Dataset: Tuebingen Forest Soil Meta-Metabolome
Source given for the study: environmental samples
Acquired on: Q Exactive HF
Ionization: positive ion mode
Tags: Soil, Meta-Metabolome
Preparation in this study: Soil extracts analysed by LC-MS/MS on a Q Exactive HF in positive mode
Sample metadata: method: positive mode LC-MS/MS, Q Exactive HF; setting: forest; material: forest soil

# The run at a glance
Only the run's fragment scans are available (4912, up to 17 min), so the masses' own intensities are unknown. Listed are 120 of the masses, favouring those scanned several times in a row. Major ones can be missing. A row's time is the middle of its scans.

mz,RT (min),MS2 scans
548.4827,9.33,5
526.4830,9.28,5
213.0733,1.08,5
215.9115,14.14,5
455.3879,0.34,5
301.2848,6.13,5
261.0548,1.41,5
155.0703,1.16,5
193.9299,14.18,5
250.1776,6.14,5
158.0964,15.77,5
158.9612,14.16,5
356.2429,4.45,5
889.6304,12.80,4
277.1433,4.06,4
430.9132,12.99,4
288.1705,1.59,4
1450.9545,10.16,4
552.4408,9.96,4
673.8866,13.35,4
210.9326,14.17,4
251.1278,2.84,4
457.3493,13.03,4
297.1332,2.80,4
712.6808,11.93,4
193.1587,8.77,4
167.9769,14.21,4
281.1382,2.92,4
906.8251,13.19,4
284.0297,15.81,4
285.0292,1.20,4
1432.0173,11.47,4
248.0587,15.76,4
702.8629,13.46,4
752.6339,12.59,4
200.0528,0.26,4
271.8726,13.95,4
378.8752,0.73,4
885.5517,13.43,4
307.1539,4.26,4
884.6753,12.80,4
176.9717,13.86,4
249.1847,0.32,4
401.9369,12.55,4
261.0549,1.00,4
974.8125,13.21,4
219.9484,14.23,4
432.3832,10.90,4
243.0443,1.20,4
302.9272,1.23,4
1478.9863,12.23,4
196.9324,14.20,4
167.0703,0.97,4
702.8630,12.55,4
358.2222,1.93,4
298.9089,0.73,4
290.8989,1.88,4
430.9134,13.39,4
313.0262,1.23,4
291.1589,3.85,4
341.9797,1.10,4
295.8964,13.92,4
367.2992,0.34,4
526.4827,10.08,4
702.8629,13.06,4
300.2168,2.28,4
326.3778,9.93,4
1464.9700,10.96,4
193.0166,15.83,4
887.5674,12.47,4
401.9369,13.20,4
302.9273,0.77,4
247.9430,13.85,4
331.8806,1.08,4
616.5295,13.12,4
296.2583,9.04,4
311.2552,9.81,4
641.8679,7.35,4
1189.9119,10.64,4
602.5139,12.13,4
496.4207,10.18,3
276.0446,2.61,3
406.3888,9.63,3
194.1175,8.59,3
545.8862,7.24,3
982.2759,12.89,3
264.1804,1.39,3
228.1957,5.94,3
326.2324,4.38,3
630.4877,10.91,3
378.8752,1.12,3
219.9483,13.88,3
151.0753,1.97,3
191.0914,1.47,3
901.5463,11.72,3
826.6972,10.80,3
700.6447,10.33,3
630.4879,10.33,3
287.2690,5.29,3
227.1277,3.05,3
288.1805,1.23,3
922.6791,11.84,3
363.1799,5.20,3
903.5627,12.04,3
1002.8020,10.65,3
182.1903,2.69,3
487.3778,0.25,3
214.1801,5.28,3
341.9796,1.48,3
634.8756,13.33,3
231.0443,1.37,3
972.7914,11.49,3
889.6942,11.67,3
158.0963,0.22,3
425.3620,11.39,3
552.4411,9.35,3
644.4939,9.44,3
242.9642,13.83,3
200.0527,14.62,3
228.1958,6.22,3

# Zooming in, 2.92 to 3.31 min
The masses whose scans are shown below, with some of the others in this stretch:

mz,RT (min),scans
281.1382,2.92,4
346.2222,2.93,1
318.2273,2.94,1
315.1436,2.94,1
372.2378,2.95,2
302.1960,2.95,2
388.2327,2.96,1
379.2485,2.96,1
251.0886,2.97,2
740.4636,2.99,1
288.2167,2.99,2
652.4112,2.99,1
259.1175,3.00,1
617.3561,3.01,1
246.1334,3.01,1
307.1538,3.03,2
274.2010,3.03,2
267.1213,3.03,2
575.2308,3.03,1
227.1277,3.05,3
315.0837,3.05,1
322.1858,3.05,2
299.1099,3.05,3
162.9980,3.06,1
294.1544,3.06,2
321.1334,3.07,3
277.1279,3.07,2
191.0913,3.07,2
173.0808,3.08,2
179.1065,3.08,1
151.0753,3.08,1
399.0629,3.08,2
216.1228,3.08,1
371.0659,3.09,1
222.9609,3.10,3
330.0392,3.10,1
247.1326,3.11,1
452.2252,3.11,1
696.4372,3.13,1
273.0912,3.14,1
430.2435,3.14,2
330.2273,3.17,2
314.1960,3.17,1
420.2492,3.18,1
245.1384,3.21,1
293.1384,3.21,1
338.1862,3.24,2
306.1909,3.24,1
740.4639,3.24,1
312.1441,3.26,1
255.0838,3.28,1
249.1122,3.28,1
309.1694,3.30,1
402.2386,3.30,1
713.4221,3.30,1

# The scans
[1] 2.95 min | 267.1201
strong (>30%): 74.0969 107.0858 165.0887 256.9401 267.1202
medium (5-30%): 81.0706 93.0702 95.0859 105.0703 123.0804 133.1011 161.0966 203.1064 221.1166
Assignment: The ion is C12H20NaO5+. This ion alone may not settle the call. Confidence 0.93.
Peak assignments:
81.0706 C6H9+
93.0702 C7H9+
95.0859 C7H11+
105.0703 C8H9+
107.0858 C8H11+
123.0804 C8H11O+
161.0966 C11H13O+
165.0887 C8H14NaO2+
267.1202 C12H20NaO5+ (precursor)

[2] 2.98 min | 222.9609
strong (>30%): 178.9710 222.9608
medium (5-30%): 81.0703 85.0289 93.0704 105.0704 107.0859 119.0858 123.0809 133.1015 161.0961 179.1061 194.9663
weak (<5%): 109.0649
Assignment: Losses from the precursor: CO2 to 178.9710.

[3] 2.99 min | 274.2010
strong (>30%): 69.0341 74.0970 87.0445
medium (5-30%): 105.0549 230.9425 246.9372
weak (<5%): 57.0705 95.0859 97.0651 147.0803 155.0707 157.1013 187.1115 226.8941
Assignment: The ion is C14H28NO4+. Confidence 1.00.
Peak assignments:
69.0341 C4H5O+
87.0445 C4H7O2+
105.0549 C4H9O3+

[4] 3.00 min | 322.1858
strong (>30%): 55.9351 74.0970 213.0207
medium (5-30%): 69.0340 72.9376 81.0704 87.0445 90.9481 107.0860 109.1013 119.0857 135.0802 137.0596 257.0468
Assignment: Best ion formula, uncertain: C14H28NO7+. This spectrum alone may not be enough to confirm it. Confidence 0.66.
Peak assignments:
69.0340 C4H5O+
81.0704 C6H9+
87.0445 C4H7O2+
107.0860 C8H11+
109.1013 C8H13+
119.0857 C9H11+
135.0802 C9H11O+
137.0596 C8H9O2+

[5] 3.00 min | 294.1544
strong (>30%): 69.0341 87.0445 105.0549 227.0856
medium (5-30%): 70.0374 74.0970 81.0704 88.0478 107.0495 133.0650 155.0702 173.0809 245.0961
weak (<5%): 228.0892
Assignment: [M+NH4]+ of C12H20O7; a weak lead is 3R-[3R-(3R-Hydroxybutyryloxy)-butyryloxy)buteric acid, CC(O)CC(=O)OC(C)CC(=O)OC(C)CC(=O)O or something close to it. Confidence 0.51.
Peak assignments:
69.0341 C4H5O+
81.0704 C6H9+
87.0445 C4H7O2+
105.0549 C4H9O3+
107.0495 C7H7O+
133.0650 C9H9O+
155.0702 C8H11O3+
173.0809 C8H13O4+
Possible structures for C12H20O7 [M+NH4]+ (probability):
3R-[3R-(3R-Hydroxybutyryloxy)-butyryloxy)buteric acid, CC(O)CC(=O)OC(C)CC(=O)OC(C)CC(=O)O, p=0.38
2-[3-(4-hydroxybutanoyloxy)butanoyloxy]butanoic acid, CCC(OC(=O)CC(C)OC(=O)CCCO)C(=O)O, p=0.06
not listed, p=0.56

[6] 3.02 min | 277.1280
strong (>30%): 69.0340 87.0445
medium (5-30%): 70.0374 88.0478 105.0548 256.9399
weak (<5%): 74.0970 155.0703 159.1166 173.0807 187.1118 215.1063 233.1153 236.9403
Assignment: Appears at about the same time as scan 5, and together they fit one molecule, C12H20O7, as [M+NH4]+ there and [M+H]+ here. [M+H]+ of C12H20O7; best candidate, uncertain: 3R-[3R-(3R-Hydroxybutyryloxy)-butyryloxy)buteric acid, CC(O)CC(=O)OC(C)CC(=O)OC(C)CC(=O)O. Confidence 0.57.
Peak assignments:
69.0340 C4H5O+
87.0445 C4H7O2+
105.0548 C4H9O3+
155.0703 C8H11O3+
Possible structures for C12H20O7 [M+H]+ (probability):
3R-[3R-(3R-Hydroxybutyryloxy)-butyryloxy)buteric acid, CC(O)CC(=O)OC(C)CC(=O)OC(C)CC(=O)O, p=0.57
not listed, p=0.43

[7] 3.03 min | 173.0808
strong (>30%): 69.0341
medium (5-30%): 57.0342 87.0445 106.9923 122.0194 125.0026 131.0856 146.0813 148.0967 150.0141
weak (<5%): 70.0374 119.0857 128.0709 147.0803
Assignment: The ion is C8H13O4+. Confidence 0.99.
Peak assignments:
57.0342 C3H5O+
69.0341 C4H5O+
87.0445 C4H7O2+ (C4H6O2 lost)

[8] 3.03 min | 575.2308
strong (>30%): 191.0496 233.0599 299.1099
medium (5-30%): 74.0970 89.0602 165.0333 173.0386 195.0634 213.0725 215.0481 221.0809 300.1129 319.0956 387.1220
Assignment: Elutes with scan 5, and together they fit one molecule, C12H20O7, as [M+NH4]+ there and [2M+Na]+ here. The ion is then C24H40NaO14+.
Peak assignments:
89.0602 C4H9O2+
195.0634 C8H12NaO4+
221.0809 C12H13O4+
233.0599 C16H9O2+
299.1099 C12H20NaO7+

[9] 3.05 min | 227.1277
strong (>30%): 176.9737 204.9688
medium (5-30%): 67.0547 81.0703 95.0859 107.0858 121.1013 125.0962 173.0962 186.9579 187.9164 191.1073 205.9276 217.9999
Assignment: Likely formula C12H18O4 ([M+H]+, ion C12H19O4+). Much of the strong signal is not assigned to this ion.

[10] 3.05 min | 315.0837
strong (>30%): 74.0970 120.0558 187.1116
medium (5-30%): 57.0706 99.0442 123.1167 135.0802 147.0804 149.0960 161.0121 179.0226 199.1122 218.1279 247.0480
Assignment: Appears at about the same time as scan 5, and together they fit one molecule, C12H20O7, as [M+NH4]+ there and [M+K]+ here. Going by this scan only: Small ions: 149.0960 C10H13O+, 147.0804 C10H11O+, 120.0558 C6H6N3+, 99.0442 C5H7O2+, 74.0970 C4H12N+.

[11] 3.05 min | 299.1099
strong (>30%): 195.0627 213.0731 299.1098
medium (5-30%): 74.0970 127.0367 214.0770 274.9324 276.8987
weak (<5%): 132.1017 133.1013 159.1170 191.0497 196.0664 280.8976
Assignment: Elutes with scan 5, and together they fit one molecule, C12H20O7, as [M+NH4]+ there and [M+Na]+ here. The ion is then C12H20NaO7+.
Peak assignments:
127.0367 C4H8NaO3+
195.0627 C8H12NaO4+
213.0731 C8H14NaO5+ (C4H6O2 lost)
299.1098 C12H20NaO7+ (precursor)
Possible structures for C12H20O7 [M+Na]+ (probability):
3R-[3R-(3R-Hydroxybutyryloxy)-butyryloxy)buteric acid, CC(O)CC(=O)OC(C)CC(=O)OC(C)CC(=O)O, p=0.29
not listed, p=0.71

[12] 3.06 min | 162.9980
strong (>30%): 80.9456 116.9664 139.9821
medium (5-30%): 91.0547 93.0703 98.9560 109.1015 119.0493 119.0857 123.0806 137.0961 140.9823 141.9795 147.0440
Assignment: Likely inorganic or metal-containing ion. This scan alone may not settle the call. Confidence 0.78.

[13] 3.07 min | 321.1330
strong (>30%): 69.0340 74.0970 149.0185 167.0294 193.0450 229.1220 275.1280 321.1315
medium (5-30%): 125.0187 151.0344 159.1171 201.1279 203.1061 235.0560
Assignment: Best ion formula, uncertain: C17H21O6+. Confidence 0.85.
Peak assignments:
69.0340 C4H5O+
159.1171 C12H15+
201.1279 C14H17O+
203.1061 C13H15O2+
229.1220 C15H17O2+ (C2H4O4 lost)
275.1280 C16H19O4+ (CH2O2 lost)
321.1315 C17H21O6+ (precursor)

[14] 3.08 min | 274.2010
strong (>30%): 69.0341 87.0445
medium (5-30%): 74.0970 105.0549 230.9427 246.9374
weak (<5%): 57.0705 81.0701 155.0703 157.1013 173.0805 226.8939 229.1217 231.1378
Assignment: Likely formula C14H24O4 ([M+NH4]+, ion C14H28NO4+). Confidence 0.99.
Peak assignments:
69.0341 C4H5O+
87.0445 C4H7O2+
105.0549 C4H9O3+

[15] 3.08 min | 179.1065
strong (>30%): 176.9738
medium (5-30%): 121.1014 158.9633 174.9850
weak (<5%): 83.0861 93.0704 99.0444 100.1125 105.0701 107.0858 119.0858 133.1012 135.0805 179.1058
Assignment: Likely formula C11H14O2 ([M+H]+, ion C11H15O2+). Much of the strong signal is not assigned to this ion.

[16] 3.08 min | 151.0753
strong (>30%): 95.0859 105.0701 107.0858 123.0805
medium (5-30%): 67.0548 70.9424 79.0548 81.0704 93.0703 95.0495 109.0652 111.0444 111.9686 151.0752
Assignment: The ion is C9H11O2+. Confidence 1.00.
Peak assignments:
67.0548 C5H7+ (C4H4O2 lost)
79.0548 C6H7+ (C3H4O2 lost)
81.0704 C6H9+ (C3H2O2 lost)
93.0703 C7H9+ (C2H2O2 lost)
95.0495 C6H7O+ (C3H4O lost)
95.0859 C7H11+ (C2O2 lost)
105.0701 C8H9+ (CH2O2 lost)
107.0858 C8H11+ (CO2 lost)
109.0652 C7H9O+ (C2H2O lost)
111.0444 C6H7O2+ (C3H4 lost)
123.0805 C8H11O+ (CO lost)
151.0752 C9H11O2+ (precursor)

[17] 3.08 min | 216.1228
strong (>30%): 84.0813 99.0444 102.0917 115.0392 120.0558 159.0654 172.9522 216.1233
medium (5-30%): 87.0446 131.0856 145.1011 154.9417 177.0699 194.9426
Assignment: Best ion formula, uncertain: C10H18NO4+. Confidence 0.85.
Peak assignments:
84.0813 C5H10N+
87.0446 C4H7O2+
99.0444 C5H7O2+
102.0917 C5H12NO+
115.0392 C5H7O3+
159.0654 C7H11O4+ (C3H7N lost)
216.1233 C10H18NO4+ (precursor)

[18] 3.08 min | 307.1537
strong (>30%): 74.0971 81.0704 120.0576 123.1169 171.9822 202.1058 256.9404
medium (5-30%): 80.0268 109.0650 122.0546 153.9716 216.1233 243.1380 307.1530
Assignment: Likely formula C17H22O5 ([M+H]+, ion C17H23O5+). Confidence 0.90.
Peak assignments:
80.0268 C5H4O+•
81.0704 C6H9+
109.0650 C7H9O+
120.0576 C8H8O+•
123.1169 C9H15+
243.1380 C16H19O2+ (CH2O2 + H2O lost)
307.1530 C17H23O5+ (precursor)

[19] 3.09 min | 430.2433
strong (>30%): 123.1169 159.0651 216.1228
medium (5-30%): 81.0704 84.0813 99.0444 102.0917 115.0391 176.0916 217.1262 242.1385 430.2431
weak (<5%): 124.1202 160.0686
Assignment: [M+H]+ of C21H35NO8, probably COC(=O)CCC(=O)OCCN1C(C)(C)CC(OC(=O)CCC(=O)OC)CC1(C)C. Confidence 0.78.
Peak assignments:
81.0704 C6H9+
84.0813 C5H10N+ tetrahydropyridinium (piperidine type)
99.0444 C5H7O2+
102.0917 C5H12NO+
115.0391 C5H7O3+ (*C(=O)CCC(=O)OC)
123.1169 C9H15+
159.0651 C7H11O4+ (*CCOC(=O)CCC(=O)OC)
176.0916 C7H14NO4+
216.1228 C10H18NO4+
242.1385 C12H20NO4+
430.2431 C21H36NO8+ (precursor)
Possible structures for C21H35NO8 [M+H]+ (probability):
COC(=O)CCC(=O)OCCN1C(C)(C)CC(OC(=O)CCC(=O)OC)CC1(C)C, p=0.78
not listed, p=0.22

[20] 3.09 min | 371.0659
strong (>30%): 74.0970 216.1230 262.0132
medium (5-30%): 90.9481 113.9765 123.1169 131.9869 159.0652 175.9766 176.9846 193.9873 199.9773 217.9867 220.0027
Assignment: Small ions: 159.0652 C7H11O4+, 123.1169 C9H15+, 74.0970 C4H12N+.

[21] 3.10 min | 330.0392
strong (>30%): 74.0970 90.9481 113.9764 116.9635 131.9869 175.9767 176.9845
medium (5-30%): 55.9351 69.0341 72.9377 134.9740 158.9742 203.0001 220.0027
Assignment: Small ions: 74.0970 C4H12N+, 69.0341 C4H5O+.

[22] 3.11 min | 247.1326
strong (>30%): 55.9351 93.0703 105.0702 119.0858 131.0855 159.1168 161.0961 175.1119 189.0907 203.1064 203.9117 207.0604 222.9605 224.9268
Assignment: The ion is C15H19O3+. Confidence 1.00.
Peak assignments:
93.0703 C7H9+
105.0702 C8H9+
119.0858 C9H11+
131.0855 C10H11+
159.1168 C12H15+ (C3H4O3 lost)
161.0961 C11H13O+ (C4H6O2 lost)
175.1119 C12H15O+ (C3H4O2 lost)
189.0907 C12H13O2+ (C3H6O lost)
203.1064 C13H15O2+ (C2H4O lost)

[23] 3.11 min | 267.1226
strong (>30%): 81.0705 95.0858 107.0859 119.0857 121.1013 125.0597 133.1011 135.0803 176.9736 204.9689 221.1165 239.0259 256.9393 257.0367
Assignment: Likely formula C14H18O5 ([M+H]+, ion C14H19O5+). Confidence 0.91.
Peak assignments:
81.0705 C6H9+
95.0858 C7H11+
107.0859 C8H11+
119.0857 C9H11+
125.0597 C7H9O2+
135.0803 C9H11O+
Possible structures for C14H18O5 [M+H]+ (probability):
Sapidolide A, C=CC1C2C(=O)OC1C1(O)OCC3CCC2(O)C31C, p=0.06
CC(O)=C1C(=O)OCC1(C)C1(C)OC(=O)C(C)=C1C, p=0.04
not listed, p=0.90

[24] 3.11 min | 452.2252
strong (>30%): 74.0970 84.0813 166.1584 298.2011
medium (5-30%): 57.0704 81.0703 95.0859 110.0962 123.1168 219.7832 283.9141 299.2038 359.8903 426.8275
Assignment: Elutes with scan 19, and together they fit one molecule, C21H35NO8, as [M+H]+ there and [M+Na]+ here. So this ion is probably C21H35NNaO8+.
Peak assignments:
57.0704 C4H9+
74.0970 C4H12N+
81.0703 C6H9+
84.0813 C5H10N+
95.0859 C7H11+
110.0962 C7H12N+
123.1168 C9H15+
166.1584 C11H20N+
298.2011 C16H28NO4+

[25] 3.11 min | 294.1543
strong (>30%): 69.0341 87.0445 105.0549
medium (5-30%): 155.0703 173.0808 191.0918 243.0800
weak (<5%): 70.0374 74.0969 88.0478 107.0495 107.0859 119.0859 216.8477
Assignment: [M+NH4]+ of C12H20O7; a weak lead is 3R-[3R-(3R-Hydroxybutyryloxy)-butyryloxy)buteric acid, CC(O)CC(=O)OC(C)CC(=O)OC(C)CC(=O)O or something close to it. Confidence 0.51.
Peak assignments:
69.0341 C4H5O+
87.0445 C4H7O2+
105.0549 C4H9O3+
155.0703 C8H11O3+
173.0808 C8H13O4+
191.0918 C8H15O5+
Possible structures for C12H20O7 [M+NH4]+ (probability):
3R-[3R-(3R-Hydroxybutyryloxy)-butyryloxy)buteric acid, CC(O)CC(=O)OC(C)CC(=O)OC(C)CC(=O)O, p=0.38
2-[3-(4-hydroxybutanoyloxy)butanoyloxy]butanoic acid, CCC(OC(=O)CC(C)OC(=O)CCCO)C(=O)O, p=0.06
not listed, p=0.56

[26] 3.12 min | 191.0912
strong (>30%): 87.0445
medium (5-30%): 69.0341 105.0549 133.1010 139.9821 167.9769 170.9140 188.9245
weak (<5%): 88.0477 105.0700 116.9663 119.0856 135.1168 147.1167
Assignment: Likely formula C8H14O5 ([M+H]+, ion C8H15O5+). Confidence 0.82.
Peak assignments:
69.0341 C4H5O+
87.0445 C4H7O2+
105.0549 C4H9O3+ (C4H6O2 lost)
Possible structures for C8H14O5 [M+H]+ (probability):
CC(O)CC(=O)OC(C)CC(=O)O, p=0.19
not listed, p=0.81

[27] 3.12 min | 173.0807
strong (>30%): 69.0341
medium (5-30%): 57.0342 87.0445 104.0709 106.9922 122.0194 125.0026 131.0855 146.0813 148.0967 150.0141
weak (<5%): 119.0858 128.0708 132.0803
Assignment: The ion is C8H13O4+. Confidence 0.99.
Peak assignments:
57.0342 C3H5O+
69.0341 C4H5O+
87.0445 C4H7O2+ (C4H6O2 lost)

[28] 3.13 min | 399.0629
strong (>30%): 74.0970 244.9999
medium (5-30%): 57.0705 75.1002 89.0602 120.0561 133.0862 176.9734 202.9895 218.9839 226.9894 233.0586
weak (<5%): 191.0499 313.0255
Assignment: Likely metal adduct ion. Confidence 0.52.

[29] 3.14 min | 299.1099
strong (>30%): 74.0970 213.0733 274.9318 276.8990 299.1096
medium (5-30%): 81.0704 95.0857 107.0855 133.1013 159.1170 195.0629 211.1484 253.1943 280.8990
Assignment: Appears at about the same time as scan 5, and the two masses fit one molecule, C12H20O7, as [M+NH4]+ there and [M+Na]+ here. So this ion is probably C12H20NaO7+.
Peak assignments:
81.0704 C6H9+
95.0857 C7H11+
107.0855 C8H11+
195.0629 C8H12NaO4+
213.0733 C8H14NaO5+ (C4H6O2 lost)
299.1096 C12H20NaO7+ (precursor)
Possible structures for C12H20O7 [M+Na]+ (probability):
3R-[3R-(3R-Hydroxybutyryloxy)-butyryloxy)buteric acid, CC(O)CC(=O)OC(C)CC(=O)OC(C)CC(=O)O, p=0.26
not listed, p=0.74

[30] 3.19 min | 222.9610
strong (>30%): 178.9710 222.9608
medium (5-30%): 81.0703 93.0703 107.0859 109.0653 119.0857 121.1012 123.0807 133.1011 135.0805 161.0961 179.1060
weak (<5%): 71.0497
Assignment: Losses from the precursor: CO2 to 178.9710.

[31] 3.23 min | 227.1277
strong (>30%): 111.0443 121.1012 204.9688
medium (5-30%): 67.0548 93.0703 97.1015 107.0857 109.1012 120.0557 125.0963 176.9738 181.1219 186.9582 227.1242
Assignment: Likely formula C12H18O4 ([M+H]+, ion C12H19O4+). Confidence 0.82.
Peak assignments:
67.0548 C5H7+
93.0703 C7H9+
97.1015 C7H13+
107.0857 C8H11+
109.1012 C8H13+
111.0443 C6H7O2+
125.0963 C8H13O+
181.1219 C11H17O2+ (CH2O2 lost)

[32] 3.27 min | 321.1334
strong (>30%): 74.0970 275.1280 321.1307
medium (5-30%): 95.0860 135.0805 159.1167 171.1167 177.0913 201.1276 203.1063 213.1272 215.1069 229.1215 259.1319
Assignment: Likely formula C17H20O6 ([M+H]+, ion C17H21O6+). Confidence 0.82.
Peak assignments:
95.0860 C7H11+
135.0805 C9H11O+
159.1167 C12H15+
171.1167 C13H15+
177.0913 C11H13O2+
201.1276 C14H17O+
203.1063 C13H15O2+
213.1272 C15H17O+
215.1069 C14H15O2+
275.1280 C16H19O4+ (CH2O2 lost)
321.1307 C17H21O6+ (precursor)
Possible structures for C17H20O6 [M+H]+ (probability):
CC1(C)CC2(O)C(=O)OC3OC45CCCC46C(CC1C326)OC5=O, p=0.08
Oidiolactone A, COC1OC(=O)C=C2C3(C)CCCC4(C)C(=O)OC(C43)C3OC213, p=0.03
Oidiolactone I, COC(=O)C=C1C2(C)CCCC3(C)C(=O)OC(C32)C2OC12C=O, p=0.03
not listed, p=0.86

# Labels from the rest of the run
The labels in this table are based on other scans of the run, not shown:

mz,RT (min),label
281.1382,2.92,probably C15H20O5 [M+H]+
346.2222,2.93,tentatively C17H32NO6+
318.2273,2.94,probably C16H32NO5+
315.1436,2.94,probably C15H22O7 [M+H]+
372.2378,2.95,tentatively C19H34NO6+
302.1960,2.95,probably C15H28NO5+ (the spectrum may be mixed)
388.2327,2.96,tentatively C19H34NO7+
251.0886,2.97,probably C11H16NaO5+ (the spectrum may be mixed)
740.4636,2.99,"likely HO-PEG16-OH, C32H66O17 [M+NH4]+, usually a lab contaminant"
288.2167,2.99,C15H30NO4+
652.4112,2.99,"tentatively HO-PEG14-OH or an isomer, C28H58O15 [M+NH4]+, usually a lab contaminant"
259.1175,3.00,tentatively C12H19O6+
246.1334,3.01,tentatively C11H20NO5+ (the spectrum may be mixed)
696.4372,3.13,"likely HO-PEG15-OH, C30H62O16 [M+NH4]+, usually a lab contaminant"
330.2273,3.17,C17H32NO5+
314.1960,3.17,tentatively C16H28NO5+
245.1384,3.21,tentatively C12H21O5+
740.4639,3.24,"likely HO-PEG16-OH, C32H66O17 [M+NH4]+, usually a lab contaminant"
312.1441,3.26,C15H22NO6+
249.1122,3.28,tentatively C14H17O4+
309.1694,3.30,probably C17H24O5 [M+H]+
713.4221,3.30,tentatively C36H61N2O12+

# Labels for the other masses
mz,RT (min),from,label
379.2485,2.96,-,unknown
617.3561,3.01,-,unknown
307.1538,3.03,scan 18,probably C17H22O5 [M+H]+
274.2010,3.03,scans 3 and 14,probably C14H24O4 [M+NH4]+
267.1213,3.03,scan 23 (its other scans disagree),probably C14H18O5 [M+H]+
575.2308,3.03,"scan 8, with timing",probably [2M+Na]+ of the molecule that gives 277.1279 (C12H20O7)
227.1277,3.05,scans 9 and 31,probably C12H18O4 [M+H]+ (the spectrum may be mixed)
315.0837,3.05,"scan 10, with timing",probably [M+K]+ of the molecule that gives 277.1279 (C12H20O7)
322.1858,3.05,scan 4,tentatively C14H28NO7+
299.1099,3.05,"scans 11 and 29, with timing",probably [M+Na]+ of the molecule that gives 277.1279 (C12H20O7)
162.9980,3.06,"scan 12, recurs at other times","probably an inorganic or metal-containing ion (perhaps background, or a peak's tail)"
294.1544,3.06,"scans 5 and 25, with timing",probably [M+NH4]+ of the molecule that gives 277.1279 (C12H20O7)
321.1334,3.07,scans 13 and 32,probably C17H20O6 [M+H]+
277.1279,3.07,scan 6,"tentatively 3R-[3R-(3R-Hydroxybutyryloxy)-butyryloxy)buteric acid, C12H20O7 [M+H]+"
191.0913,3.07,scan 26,probably C8H14O5 [M+H]+
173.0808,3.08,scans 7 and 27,C8H13O4+
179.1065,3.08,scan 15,probably C11H14O2 [M+H]+ (the spectrum may be mixed)
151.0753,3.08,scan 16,C9H11O2+
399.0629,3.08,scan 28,probably a metal adduct ion
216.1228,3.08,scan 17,tentatively C10H18NO4+
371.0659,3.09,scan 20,unknown
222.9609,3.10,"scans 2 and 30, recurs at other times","unknown (perhaps background, or a peak's tail)"
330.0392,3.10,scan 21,unknown
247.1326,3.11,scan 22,C15H19O3+
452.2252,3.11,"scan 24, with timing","probably [M+Na]+ of the molecule that gives 430.2435 (C21H35NO8), usually a lab contaminant"
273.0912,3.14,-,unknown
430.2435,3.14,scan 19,"likely COC(=O)CCC(=O)OCCN1C(C)(C)CC(OC(=O)CCC(=O)OC)CC1(C)C, C21H35NO8 [M+H]+, usually a lab contaminant"
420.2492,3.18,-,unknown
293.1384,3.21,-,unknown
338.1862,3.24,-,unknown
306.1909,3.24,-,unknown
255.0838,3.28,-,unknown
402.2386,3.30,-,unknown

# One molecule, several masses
- At 3.07 min, 5 masses probably come from one molecule, tentatively 3R-[3R-(3R-Hydroxybutyryloxy)-butyryloxy)buteric acid (C12H20O7): 277.1279 [M+H]+, 299.1099 [M+Na]+, 294.1544 [M+NH4]+, 315.0837 [M+K]+ and 575.2308 [2M+Na]+.
- At 3.14 min, 2 masses probably come from one molecule, likely COC(=O)CCC(=O)OCCN1C(C)(C)CC(OC(=O)CCC(=O)OC)CC1(C)C (C21H35NO8), usually a lab contaminant: 430.2435 [M+H]+ and 452.2252 [M+Na]+.